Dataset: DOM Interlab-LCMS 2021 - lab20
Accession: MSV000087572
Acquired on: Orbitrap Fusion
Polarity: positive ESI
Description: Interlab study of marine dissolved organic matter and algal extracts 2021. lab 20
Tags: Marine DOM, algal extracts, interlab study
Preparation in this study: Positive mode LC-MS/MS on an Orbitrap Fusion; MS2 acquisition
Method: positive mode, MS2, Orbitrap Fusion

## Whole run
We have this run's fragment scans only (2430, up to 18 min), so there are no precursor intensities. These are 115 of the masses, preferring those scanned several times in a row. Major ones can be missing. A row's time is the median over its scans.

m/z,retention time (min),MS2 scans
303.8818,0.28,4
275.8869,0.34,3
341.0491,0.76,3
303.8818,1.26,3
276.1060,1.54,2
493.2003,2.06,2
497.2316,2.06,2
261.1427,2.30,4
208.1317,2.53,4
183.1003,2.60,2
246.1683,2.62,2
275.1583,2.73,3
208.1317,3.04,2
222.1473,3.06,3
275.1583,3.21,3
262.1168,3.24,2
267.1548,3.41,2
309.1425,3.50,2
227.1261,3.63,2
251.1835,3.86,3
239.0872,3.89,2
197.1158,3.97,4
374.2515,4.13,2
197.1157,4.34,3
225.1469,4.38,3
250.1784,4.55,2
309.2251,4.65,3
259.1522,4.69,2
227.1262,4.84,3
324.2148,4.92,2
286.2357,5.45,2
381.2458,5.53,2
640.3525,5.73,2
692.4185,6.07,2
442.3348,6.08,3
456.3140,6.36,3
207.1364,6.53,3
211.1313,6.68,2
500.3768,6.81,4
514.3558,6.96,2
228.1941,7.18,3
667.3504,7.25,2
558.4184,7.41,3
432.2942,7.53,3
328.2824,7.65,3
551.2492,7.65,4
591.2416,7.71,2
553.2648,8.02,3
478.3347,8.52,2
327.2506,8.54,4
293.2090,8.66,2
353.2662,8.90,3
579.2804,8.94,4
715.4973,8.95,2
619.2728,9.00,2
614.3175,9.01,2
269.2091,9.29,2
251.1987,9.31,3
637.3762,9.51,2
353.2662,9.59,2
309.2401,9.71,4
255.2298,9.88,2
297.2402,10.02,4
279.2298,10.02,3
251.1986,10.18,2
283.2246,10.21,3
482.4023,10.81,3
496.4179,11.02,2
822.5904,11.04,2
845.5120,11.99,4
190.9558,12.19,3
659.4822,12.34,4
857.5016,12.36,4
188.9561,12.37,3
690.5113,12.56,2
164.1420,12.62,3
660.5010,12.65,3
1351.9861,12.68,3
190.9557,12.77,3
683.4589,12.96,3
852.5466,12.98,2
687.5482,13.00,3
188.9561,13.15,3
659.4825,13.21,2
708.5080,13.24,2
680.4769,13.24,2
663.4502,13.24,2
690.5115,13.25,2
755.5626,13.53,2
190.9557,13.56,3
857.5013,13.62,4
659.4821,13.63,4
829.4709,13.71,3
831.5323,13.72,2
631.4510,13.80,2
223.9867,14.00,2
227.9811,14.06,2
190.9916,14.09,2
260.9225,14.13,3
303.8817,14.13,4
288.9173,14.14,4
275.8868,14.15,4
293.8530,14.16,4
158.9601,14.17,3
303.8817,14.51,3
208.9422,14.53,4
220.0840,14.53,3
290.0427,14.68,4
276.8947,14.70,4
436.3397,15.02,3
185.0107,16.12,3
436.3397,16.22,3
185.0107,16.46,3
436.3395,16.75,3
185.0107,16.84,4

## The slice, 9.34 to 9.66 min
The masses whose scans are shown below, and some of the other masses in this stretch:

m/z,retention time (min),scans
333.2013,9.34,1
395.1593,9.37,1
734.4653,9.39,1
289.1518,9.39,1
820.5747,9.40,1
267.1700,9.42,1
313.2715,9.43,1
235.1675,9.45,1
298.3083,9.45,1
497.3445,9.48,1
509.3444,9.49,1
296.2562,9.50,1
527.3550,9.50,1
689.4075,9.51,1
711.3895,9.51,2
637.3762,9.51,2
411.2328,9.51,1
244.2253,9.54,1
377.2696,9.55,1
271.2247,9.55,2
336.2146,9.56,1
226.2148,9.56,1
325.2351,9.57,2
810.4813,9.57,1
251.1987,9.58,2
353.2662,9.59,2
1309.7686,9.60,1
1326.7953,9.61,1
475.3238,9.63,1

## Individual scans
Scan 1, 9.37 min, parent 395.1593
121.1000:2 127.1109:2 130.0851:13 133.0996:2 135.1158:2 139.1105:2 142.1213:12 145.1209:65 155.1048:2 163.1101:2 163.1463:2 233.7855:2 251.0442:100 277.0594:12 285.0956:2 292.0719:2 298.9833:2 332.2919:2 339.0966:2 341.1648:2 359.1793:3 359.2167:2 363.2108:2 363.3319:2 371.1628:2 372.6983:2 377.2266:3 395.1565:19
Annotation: C20H28O6P+; most likely C20H27O6P as [M+H]+. No structure assigned.
Possible structures for C20H27O6P [M+H]+ (probability): CCCCOCCOCCOP(=O)(Oc1ccccc1)Oc1ccccc1 (in silico): 0.19; not listed: 0.81
Assigned peaks: m/z 145.1209 C8H17O2+; m/z 251.0442 C12H12O4P+; m/z 277.0594 C14H14O4P+; m/z 395.1565 precursor

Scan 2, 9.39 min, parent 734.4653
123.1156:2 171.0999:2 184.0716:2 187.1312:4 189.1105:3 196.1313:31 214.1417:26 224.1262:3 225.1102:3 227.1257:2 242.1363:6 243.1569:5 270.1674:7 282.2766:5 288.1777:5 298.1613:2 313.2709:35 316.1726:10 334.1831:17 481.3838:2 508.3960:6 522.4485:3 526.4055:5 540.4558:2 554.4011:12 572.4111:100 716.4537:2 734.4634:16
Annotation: C37H68NO13+; most likely C37H67NO13 as [M+H]+. No structure assigned.
Assigned peaks: m/z 187.1312 C10H19O3+; m/z 196.1313 C11H18NO2+; m/z 214.1417 C11H20NO3+; m/z 242.1363 C12H20NO4+; m/z 243.1569 C13H23O4+; m/z 270.1674 C14H24NO4+; m/z 282.2766 C18H36NO+; m/z 288.1777 C14H26NO5+; m/z 313.2709 C19H37O3+; m/z 316.1726 C15H26NO6+; m/z 334.1831 C15H28NO7+; m/z 508.3960 C30H54NO5+; m/z 526.4055 C30H56NO6+; m/z 554.4011 C31H56NO7+; m/z 572.4111 C31H58NO8+; m/z 734.4634 precursor

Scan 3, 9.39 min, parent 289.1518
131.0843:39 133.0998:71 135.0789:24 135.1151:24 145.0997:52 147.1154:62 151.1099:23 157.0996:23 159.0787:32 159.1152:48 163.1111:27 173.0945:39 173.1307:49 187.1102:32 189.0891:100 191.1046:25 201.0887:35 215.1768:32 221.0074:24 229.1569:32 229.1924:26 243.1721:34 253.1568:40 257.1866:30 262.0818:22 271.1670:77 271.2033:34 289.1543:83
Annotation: By mass alone: 173.1307 C13H17+, 159.1152 C12H15+, 159.0787 C11H11O+, 157.0996 C12H13+, 147.1154 C11H15+, 145.0997 C11H13+, 135.1151 C10H15+, 135.0789 C9H11O+, 133.0998 C10H13+, 131.0843 C10H11+. No formula scored well. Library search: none.

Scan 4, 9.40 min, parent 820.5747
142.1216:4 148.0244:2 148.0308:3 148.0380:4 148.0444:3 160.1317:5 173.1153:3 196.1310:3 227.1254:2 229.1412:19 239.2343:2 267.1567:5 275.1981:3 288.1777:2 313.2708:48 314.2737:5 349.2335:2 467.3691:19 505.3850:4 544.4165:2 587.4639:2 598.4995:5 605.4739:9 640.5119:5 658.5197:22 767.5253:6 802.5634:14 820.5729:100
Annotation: Tentatively the lipid Hex2Cer 31:1;O2 (C43H81NO13, [M+H]+).
Assigned peaks: m/z 142.1216 C8H16NO+; m/z 148.0380 C8H6NO2+; m/z 160.1317 C8H18NO2+; m/z 173.1153 C9H17O3+; m/z 196.1310 C11H18NO2+; m/z 227.1254 C12H19O4+; m/z 229.1412 C12H21O4+; m/z 239.2343 C16H31O+; m/z 267.1567 C15H23O4+; m/z 275.1981 C18H27O2+; m/z 288.1777 C14H26NO5+; m/z 313.2708 C19H37O3+; m/z 349.2335 C21H33O4+; m/z 467.3691 C28H51O5+; m/z 544.4165 C30H58NO7+; m/z 598.4995 C35H68NO6+; m/z 658.5197 C37H72NO8+; m/z 767.5253 C43H75O11+; m/z 820.5729 precursor

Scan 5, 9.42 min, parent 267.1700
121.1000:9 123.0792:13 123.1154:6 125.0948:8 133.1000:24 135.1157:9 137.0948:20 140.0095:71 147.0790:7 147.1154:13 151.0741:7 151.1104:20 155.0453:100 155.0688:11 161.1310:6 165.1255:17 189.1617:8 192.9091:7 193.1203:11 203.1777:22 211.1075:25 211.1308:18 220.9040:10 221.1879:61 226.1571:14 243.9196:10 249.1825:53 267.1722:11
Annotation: Ion formula probably C12H28O4P+. This spectrum alone may not be enough to confirm it.

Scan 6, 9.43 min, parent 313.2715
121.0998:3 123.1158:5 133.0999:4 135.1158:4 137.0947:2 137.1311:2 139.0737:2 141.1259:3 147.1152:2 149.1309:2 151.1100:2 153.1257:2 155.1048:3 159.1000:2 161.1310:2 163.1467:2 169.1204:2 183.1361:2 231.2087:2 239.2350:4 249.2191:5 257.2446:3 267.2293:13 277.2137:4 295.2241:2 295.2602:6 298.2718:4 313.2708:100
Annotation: Ion formula probably C19H37O3+.
Assigned peaks: m/z 121.0998 C9H13+; m/z 123.1158 C9H15+; m/z 133.0999 C10H13+; m/z 135.1158 C10H15+; m/z 137.0947 C9H13O+; m/z 137.1311 C10H17+; m/z 139.0737 C8H11O2+; m/z 141.1259 C9H17O+; m/z 147.1152 C11H15+; m/z 149.1309 C11H17+; m/z 151.1100 C10H15O+; m/z 153.1257 C10H17O+; m/z 155.1048 C9H15O2+; m/z 159.1000 C8H15O3+; m/z 161.1310 C12H17+; m/z 163.1467 C12H19+; m/z 169.1204 C10H17O2+; m/z 183.1361 C11H19O2+; m/z 231.2087 C17H27+; m/z 239.2350 C16H31O+; m/z 249.2191 C17H29O+; m/z 257.2446 C16H33O2+; m/z 267.2293 C17H31O2+; m/z 295.2602 C19H35O2+; m/z 313.2708 precursor

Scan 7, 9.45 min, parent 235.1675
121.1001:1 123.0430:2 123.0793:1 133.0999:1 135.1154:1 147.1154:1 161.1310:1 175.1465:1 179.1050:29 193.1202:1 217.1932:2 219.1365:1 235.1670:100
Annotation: Composition C15H23O2+; not identified further.
Assigned peaks: m/z 123.0430 C7H7O2+; m/z 123.0793 C8H11O+; m/z 179.1050 C11H15O2+; m/z 235.1670 precursor

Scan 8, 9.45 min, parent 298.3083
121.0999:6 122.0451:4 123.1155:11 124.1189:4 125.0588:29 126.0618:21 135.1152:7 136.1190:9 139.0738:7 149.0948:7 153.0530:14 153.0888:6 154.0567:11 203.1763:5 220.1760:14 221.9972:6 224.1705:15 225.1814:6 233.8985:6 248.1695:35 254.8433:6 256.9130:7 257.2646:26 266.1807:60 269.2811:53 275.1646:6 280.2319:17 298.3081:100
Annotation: Ion formula probably C19H40NO+. Much of the strong signal is not assigned to this ion.

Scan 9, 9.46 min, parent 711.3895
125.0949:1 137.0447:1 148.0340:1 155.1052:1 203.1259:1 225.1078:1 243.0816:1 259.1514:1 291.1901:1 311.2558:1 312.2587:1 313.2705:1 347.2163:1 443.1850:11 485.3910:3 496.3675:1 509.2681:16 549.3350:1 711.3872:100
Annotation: C35H60NaO13+; most likely C35H60O13 as [M+Na]+. No structure assigned.
Assigned peaks: m/z 225.1078 C10H18NaO4+; m/z 243.0816 C9H16NaO6+; m/z 259.1514 C13H23O5+; m/z 291.1901 C16H28NaO3+; m/z 347.2163 C19H32NaO4+; m/z 443.1850 C19H32NaO10+; m/z 485.3910 C30H54NaO3+; m/z 509.2681 C25H42NaO9+; m/z 549.3350 C29H50NaO8+; m/z 711.3872 precursor

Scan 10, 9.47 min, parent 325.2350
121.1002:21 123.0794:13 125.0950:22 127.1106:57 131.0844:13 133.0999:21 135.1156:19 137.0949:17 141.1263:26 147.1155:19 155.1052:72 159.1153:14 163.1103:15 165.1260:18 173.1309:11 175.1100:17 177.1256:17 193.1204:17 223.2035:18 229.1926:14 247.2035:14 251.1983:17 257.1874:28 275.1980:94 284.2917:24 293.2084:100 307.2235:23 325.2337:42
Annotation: Composition C19H33O4+; not identified further.
Assigned peaks: m/z 121.1002 C9H13+; m/z 123.0794 C8H11O+; m/z 125.0950 C8H13O+; m/z 127.1106 C8H15O+; m/z 131.0844 C10H11+; m/z 133.0999 C10H13+; m/z 135.1156 C10H15+; m/z 137.0949 C9H13O+; m/z 141.1263 C9H17O+; m/z 147.1155 C11H15+; m/z 155.1052 C9H15O2+; m/z 159.1153 C12H15+; m/z 163.1103 C11H15O+; m/z 165.1260 C11H17O+; m/z 173.1309 C13H17+; m/z 175.1100 C12H15O+; m/z 177.1256 C12H17O+; m/z 193.1204 C12H17O2+; m/z 223.2035 C15H27O+; m/z 229.1926 C17H25+; m/z 247.2035 C17H27O+; m/z 251.1983 C16H27O2+; m/z 257.1874 C18H25O+; m/z 275.1980 C18H27O2+; m/z 293.2084 C18H29O3+; m/z 307.2235 C19H31O3+; m/z 325.2337 precursor

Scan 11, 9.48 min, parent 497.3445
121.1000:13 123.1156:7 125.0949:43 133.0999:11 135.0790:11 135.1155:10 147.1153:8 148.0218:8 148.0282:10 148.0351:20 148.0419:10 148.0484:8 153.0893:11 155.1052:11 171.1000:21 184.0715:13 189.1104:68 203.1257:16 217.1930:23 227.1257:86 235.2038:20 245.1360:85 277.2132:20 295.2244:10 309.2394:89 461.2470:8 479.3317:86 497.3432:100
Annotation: C28H49O7+ fits the precursor's mass; [M+H]+ of C28H48O7. Structure not assigned.
Assigned peaks: m/z 121.1000 C9H13+; m/z 123.1156 C9H15+; m/z 125.0949 C8H13O+; m/z 133.0999 C10H13+; m/z 135.0790 C9H11O+; m/z 135.1155 C10H15+; m/z 147.1153 C11H15+; m/z 153.0893 C9H13O2+; m/z 155.1052 C9H15O2+; m/z 171.1000 C9H15O3+; m/z 189.1104 C9H17O4+; m/z 203.1257 C10H19O4+; m/z 217.1930 C16H25+; m/z 227.1257 C12H19O4+; m/z 235.2038 C16H27O+; m/z 245.1360 C12H21O5+; m/z 277.2132 C18H29O2+; m/z 295.2244 C18H31O3+; m/z 309.2394 C19H33O3+; m/z 479.3317 C28H47O6+; m/z 497.3432 precursor

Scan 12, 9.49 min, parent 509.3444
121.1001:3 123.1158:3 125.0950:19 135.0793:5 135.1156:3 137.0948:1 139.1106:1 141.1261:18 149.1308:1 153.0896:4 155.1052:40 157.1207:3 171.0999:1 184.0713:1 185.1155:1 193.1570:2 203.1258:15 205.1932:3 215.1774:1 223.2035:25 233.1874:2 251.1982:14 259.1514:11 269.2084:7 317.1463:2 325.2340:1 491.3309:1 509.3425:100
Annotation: Candidate ion formulas, none certain: C29H49O7+ 0.83. The first would be C29H48O7 as [M+H]+. Under C29H49O7+: assigned ions: 269.2084 C16H29O3+, 259.1514 C13H23O5+, 251.1982 C16H27O2+, 233.1874 C16H25O+, 223.2035 C15H27O+, 205.1932 C15H25+, 203.1258 C10H19O4+, 193.1570 C13H21O+, 157.1207 C9H17O2+, 155.1052 C9H15O2+, 153.0896 C9H13O2+, 141.1261 C9H17O+, 135.1156 C10H15+, 135.0793 C9H11O+, 125.0950 C8H13O+, 123.1158 C9H15+, 121.1001 C9H13+. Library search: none.

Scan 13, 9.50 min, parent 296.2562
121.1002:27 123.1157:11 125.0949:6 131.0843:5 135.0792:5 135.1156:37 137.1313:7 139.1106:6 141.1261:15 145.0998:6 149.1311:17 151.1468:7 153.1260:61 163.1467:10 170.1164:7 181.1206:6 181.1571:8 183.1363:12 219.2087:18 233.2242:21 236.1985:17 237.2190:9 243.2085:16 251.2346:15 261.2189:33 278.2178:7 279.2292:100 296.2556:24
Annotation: Composition C18H34NO2+; not identified further.
Assigned peaks: m/z 121.1002 C9H13+; m/z 123.1157 C9H15+; m/z 125.0949 C8H13O+; m/z 131.0843 C10H11+; m/z 135.0792 C9H11O+; m/z 135.1156 C10H15+; m/z 137.1313 C10H17+; m/z 139.1106 C9H15O+; m/z 141.1261 C9H17O+; m/z 145.0998 C11H13+; m/z 149.1311 C11H17+; m/z 151.1468 C11H19+; m/z 153.1260 C10H17O+; m/z 163.1467 C12H19+; m/z 170.1164 C9H16NO2+; m/z 181.1206 C11H17O2+; m/z 181.1571 C12H21O+; m/z 183.1363 C11H19O2+; m/z 219.2087 C16H27+; m/z 233.2242 C17H29+; m/z 236.1985 C15H26NO+; m/z 237.2190 C16H29O+; m/z 243.2085 C18H27+; m/z 251.2346 C17H31O+; m/z 261.2189 C18H29O+; m/z 279.2292 C18H31O2+; m/z 296.2556 precursor

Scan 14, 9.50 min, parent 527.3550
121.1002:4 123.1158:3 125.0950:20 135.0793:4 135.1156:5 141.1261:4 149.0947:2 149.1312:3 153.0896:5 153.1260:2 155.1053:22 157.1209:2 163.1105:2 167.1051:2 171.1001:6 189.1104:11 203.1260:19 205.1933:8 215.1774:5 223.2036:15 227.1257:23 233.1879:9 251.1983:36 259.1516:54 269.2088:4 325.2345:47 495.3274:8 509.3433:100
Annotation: Mass differences fit H2O to 509.3433. Candidate ion formulas, none certain: C29H51O8+ 0.68. The first would be C29H50O8 as [M+H]+. Under C29H51O8+: fragment formulas: 509.3433 C29H49O7+, 495.3274 C28H47O7+, 325.2345 C19H33O4+, 269.2088 C16H29O3+, 259.1516 C13H23O5+, 251.1983 C16H27O2+, 233.1879 C16H25O+, 227.1257 C12H19O4+, 223.2036 C15H27O+, 215.1774 C16H23+, 205.1933 C15H25+, 203.1260 C10H19O4+, 189.1104 C9H17O4+, 171.1001 C9H15O3+, 155.1053 C9H15O2+, 153.0896 C9H13O2+, 141.1261 C9H17O+, 135.1156 C10H15+, 125.0950 C8H13O+. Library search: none.

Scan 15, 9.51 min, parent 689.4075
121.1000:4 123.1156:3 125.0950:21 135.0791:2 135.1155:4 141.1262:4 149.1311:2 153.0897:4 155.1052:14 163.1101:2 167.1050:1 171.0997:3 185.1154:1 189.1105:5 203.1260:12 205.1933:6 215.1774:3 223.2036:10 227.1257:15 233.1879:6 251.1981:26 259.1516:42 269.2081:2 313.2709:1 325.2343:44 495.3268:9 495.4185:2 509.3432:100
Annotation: Elutes with scan 9, and the two masses fit one molecule, C35H60O13, as [M+Na]+ there and [M+H]+ here. That would make the ion C35H61O13+.
Assigned peaks: m/z 125.0950 C8H13O+; m/z 141.1262 C9H17O+; m/z 155.1052 C9H15O2+; m/z 189.1105 C9H17O4+; m/z 203.1260 C10H19O4+; m/z 205.1933 C15H25+; m/z 223.2036 C15H27O+; m/z 227.1257 C12H19O4+; m/z 233.1879 C16H25O+; m/z 251.1981 C16H27O2+; m/z 259.1516 C13H23O5+; m/z 325.2343 C19H33O4+; m/z 495.3268 C28H47O7+; m/z 509.3432 C29H49O7+

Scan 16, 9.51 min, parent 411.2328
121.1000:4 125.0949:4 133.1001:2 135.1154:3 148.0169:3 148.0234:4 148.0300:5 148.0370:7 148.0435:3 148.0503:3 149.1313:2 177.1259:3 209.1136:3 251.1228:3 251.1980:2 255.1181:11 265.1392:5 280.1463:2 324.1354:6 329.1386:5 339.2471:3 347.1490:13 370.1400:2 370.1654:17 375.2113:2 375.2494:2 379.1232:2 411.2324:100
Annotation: Mass differences fit 2 H2O to 375.2113. By mass alone: 149.1313 C11H17+, 135.1154 C10H15+, 133.1001 C10H13+, 125.0949 C8H13O+, 121.1000 C9H13+. No formula scored well. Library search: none.

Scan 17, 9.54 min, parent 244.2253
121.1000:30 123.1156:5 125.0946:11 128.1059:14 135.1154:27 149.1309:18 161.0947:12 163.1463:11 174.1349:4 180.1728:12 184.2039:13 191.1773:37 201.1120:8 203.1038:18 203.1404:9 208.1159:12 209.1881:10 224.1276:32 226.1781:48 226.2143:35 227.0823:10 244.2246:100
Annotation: Ion formula probably C14H30NO2+.
Assigned peaks: m/z 121.1000 C9H13+; m/z 123.1156 C9H15+; m/z 125.0946 C8H13O+; m/z 128.1059 C7H14NO+; m/z 149.1309 C11H17+; m/z 163.1463 C12H19+; m/z 180.1728 C12H22N+; m/z 184.2039 C12H26N+; m/z 191.1773 C14H23+; m/z 209.1881 C14H25O+; m/z 226.2143 C14H28NO+; m/z 244.2246 precursor

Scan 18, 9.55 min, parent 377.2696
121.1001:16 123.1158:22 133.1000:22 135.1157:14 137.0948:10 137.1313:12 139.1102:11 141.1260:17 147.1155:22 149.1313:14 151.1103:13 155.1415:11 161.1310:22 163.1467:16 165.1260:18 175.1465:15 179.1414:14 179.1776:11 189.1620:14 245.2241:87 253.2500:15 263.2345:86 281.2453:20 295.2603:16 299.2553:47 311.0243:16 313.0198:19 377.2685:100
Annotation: Candidate ion formulas, none certain: C20H41O4S+ 0.59. The first would be C20H40O4S as [M+H]+. Under C20H41O4S+: assigned ions: 299.2553 C18H35O3+, 295.2603 C19H35O2+, 281.2453 C18H33O2+, 263.2345 C18H31O+, 253.2500 C17H33O+, 245.2241 C18H29+, 189.1620 C14H21+, 179.1776 C13H23+, 179.1414 C12H19O+, 175.1465 C13H19+, 165.1260 C11H17O+, 163.1467 C12H19+, 161.1310 C12H17+, 155.1415 C10H19O+, 151.1103 C10H15O+, 149.1313 C11H17+, 147.1155 C11H15+, 141.1260 C9H17O+, 139.1102 C9H15O+, 137.1313 C10H17+, 137.0948 C9H13O+, 135.1157 C10H15+, 133.1000 C10H13+, 123.1158 C9H15+, 121.1001 C9H13+. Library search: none.

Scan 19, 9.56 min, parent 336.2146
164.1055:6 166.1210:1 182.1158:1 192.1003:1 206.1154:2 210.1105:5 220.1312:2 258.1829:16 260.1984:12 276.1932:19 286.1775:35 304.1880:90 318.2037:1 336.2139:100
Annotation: Composition C19H30NO4+; not identified further.
Assigned peaks: m/z 164.1055 C10H14NO+; m/z 210.1105 C11H16NO3+; m/z 258.1829 C17H24NO+; m/z 260.1984 C17H26NO+; m/z 276.1932 C17H26NO2+; m/z 286.1775 C18H24NO2+; m/z 304.1880 C18H26NO3+; m/z 336.2139 precursor

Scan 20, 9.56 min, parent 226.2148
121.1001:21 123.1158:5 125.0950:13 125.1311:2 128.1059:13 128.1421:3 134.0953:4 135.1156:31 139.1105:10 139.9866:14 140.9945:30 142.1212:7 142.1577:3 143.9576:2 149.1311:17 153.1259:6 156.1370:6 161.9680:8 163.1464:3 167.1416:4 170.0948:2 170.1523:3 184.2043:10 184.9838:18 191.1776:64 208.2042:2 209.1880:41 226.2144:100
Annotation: Composition C14H28NO+; not identified further.
Assigned peaks: m/z 121.1001 C9H13+; m/z 123.1158 C9H15+; m/z 125.0950 C8H13O+; m/z 128.1059 C7H14NO+; m/z 128.1421 C8H18N+; m/z 139.1105 C9H15O+; m/z 142.1212 C8H16NO+; m/z 149.1311 C11H17+; m/z 153.1259 C10H17O+; m/z 156.1370 C9H18NO+; m/z 163.1464 C12H19+; m/z 167.1416 C11H19O+; m/z 170.1523 C10H20NO+; m/z 184.2043 C12H26N+; m/z 191.1776 C14H23+; m/z 209.1880 C14H25O+; m/z 226.2144 precursor

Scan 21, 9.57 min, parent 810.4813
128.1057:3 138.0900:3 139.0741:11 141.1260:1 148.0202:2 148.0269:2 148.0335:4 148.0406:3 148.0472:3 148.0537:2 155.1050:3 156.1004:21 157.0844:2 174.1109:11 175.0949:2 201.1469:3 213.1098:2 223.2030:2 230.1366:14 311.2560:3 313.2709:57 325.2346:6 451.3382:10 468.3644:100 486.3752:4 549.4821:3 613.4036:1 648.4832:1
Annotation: By mass alone: 174.1109 C8H16NO3+, 156.1004 C8H14NO2+, 139.0741 C8H11O2+. No formula scored well. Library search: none.

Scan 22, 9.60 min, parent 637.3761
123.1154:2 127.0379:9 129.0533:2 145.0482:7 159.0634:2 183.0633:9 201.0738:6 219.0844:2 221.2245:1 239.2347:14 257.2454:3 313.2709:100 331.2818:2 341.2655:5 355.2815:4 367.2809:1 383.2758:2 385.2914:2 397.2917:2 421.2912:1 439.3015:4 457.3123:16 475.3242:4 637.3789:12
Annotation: Mass differences fit C6H12O6 to 457.3123. By mass alone: 145.0482 C6H9O4+, 127.0379 C6H7O3+. Candidate ion formulas, none certain: C31H57O13+ 0.13. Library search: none.

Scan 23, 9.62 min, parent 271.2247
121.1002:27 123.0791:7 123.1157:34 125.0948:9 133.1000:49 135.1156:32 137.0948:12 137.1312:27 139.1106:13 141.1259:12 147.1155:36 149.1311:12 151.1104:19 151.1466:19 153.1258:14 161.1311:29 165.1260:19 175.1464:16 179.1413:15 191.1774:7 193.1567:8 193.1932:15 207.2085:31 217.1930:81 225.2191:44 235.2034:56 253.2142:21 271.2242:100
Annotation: Composition C16H31O3+; not identified further. Class: Fatty Acyls.
Assigned peaks: m/z 121.1002 C9H13+; m/z 123.0791 C8H11O+; m/z 123.1157 C9H15+; m/z 125.0948 C8H13O+; m/z 133.1000 C10H13+; m/z 135.1156 C10H15+; m/z 137.0948 C9H13O+; m/z 137.1312 C10H17+; m/z 139.1106 C9H15O+; m/z 141.1259 C9H17O+; m/z 147.1155 C11H15+; m/z 149.1311 C11H17+; m/z 151.1466 C11H19+; m/z 153.1258 C10H17O+; m/z 175.1464 C13H19+; m/z 191.1774 C14H23+; m/z 193.1567 C13H21O+; m/z 193.1932 C14H25+; m/z 207.2085 C15H27+; m/z 217.1930 C16H25+; m/z 225.2191 C15H29O+; m/z 235.2034 C16H27O+; m/z 253.2142 C16H29O2+; m/z 271.2242 precursor

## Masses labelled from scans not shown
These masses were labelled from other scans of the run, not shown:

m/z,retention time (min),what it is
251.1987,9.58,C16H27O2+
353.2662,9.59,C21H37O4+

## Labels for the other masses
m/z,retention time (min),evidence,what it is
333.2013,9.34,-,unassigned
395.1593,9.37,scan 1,probably C20H27O6P [M+H]+
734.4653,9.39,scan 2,probably C37H67NO13 [M+H]+
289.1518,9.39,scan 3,unassigned
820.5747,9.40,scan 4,"tentatively Hex2Cer 31:1;O2, C43H81NO13 [M+H]+"
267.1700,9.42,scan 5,tentatively C12H28O4P+
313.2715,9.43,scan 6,tentatively C19H37O3+
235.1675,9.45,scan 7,C15H23O2+
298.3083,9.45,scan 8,tentatively C19H40NO+ (the spectrum may be mixed)
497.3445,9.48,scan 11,probably C28H48O7 [M+H]+
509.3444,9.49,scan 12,unassigned
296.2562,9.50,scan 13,C18H34NO2+
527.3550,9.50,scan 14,unassigned
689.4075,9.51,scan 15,probably C35H60O13 [M+H]+
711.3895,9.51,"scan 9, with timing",probably [M+Na]+ of the molecule that gives 689.4075 (C35H60O13)
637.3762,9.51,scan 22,unassigned
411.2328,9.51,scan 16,unassigned
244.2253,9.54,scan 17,tentatively C14H30NO2+
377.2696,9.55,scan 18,unassigned
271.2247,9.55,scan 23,C16H31O3+
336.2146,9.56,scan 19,C19H30NO4+
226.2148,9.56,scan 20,C14H28NO+
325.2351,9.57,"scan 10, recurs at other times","C19H33O4+ (perhaps background, or a peak's tail)"
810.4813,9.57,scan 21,unassigned
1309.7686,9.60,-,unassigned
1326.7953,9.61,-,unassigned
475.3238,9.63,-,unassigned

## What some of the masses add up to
- At 9.51 min, 2 masses probably come from one molecule, C35H60O13: 689.4075 [M+H]+ and 711.3895 [M+Na]+.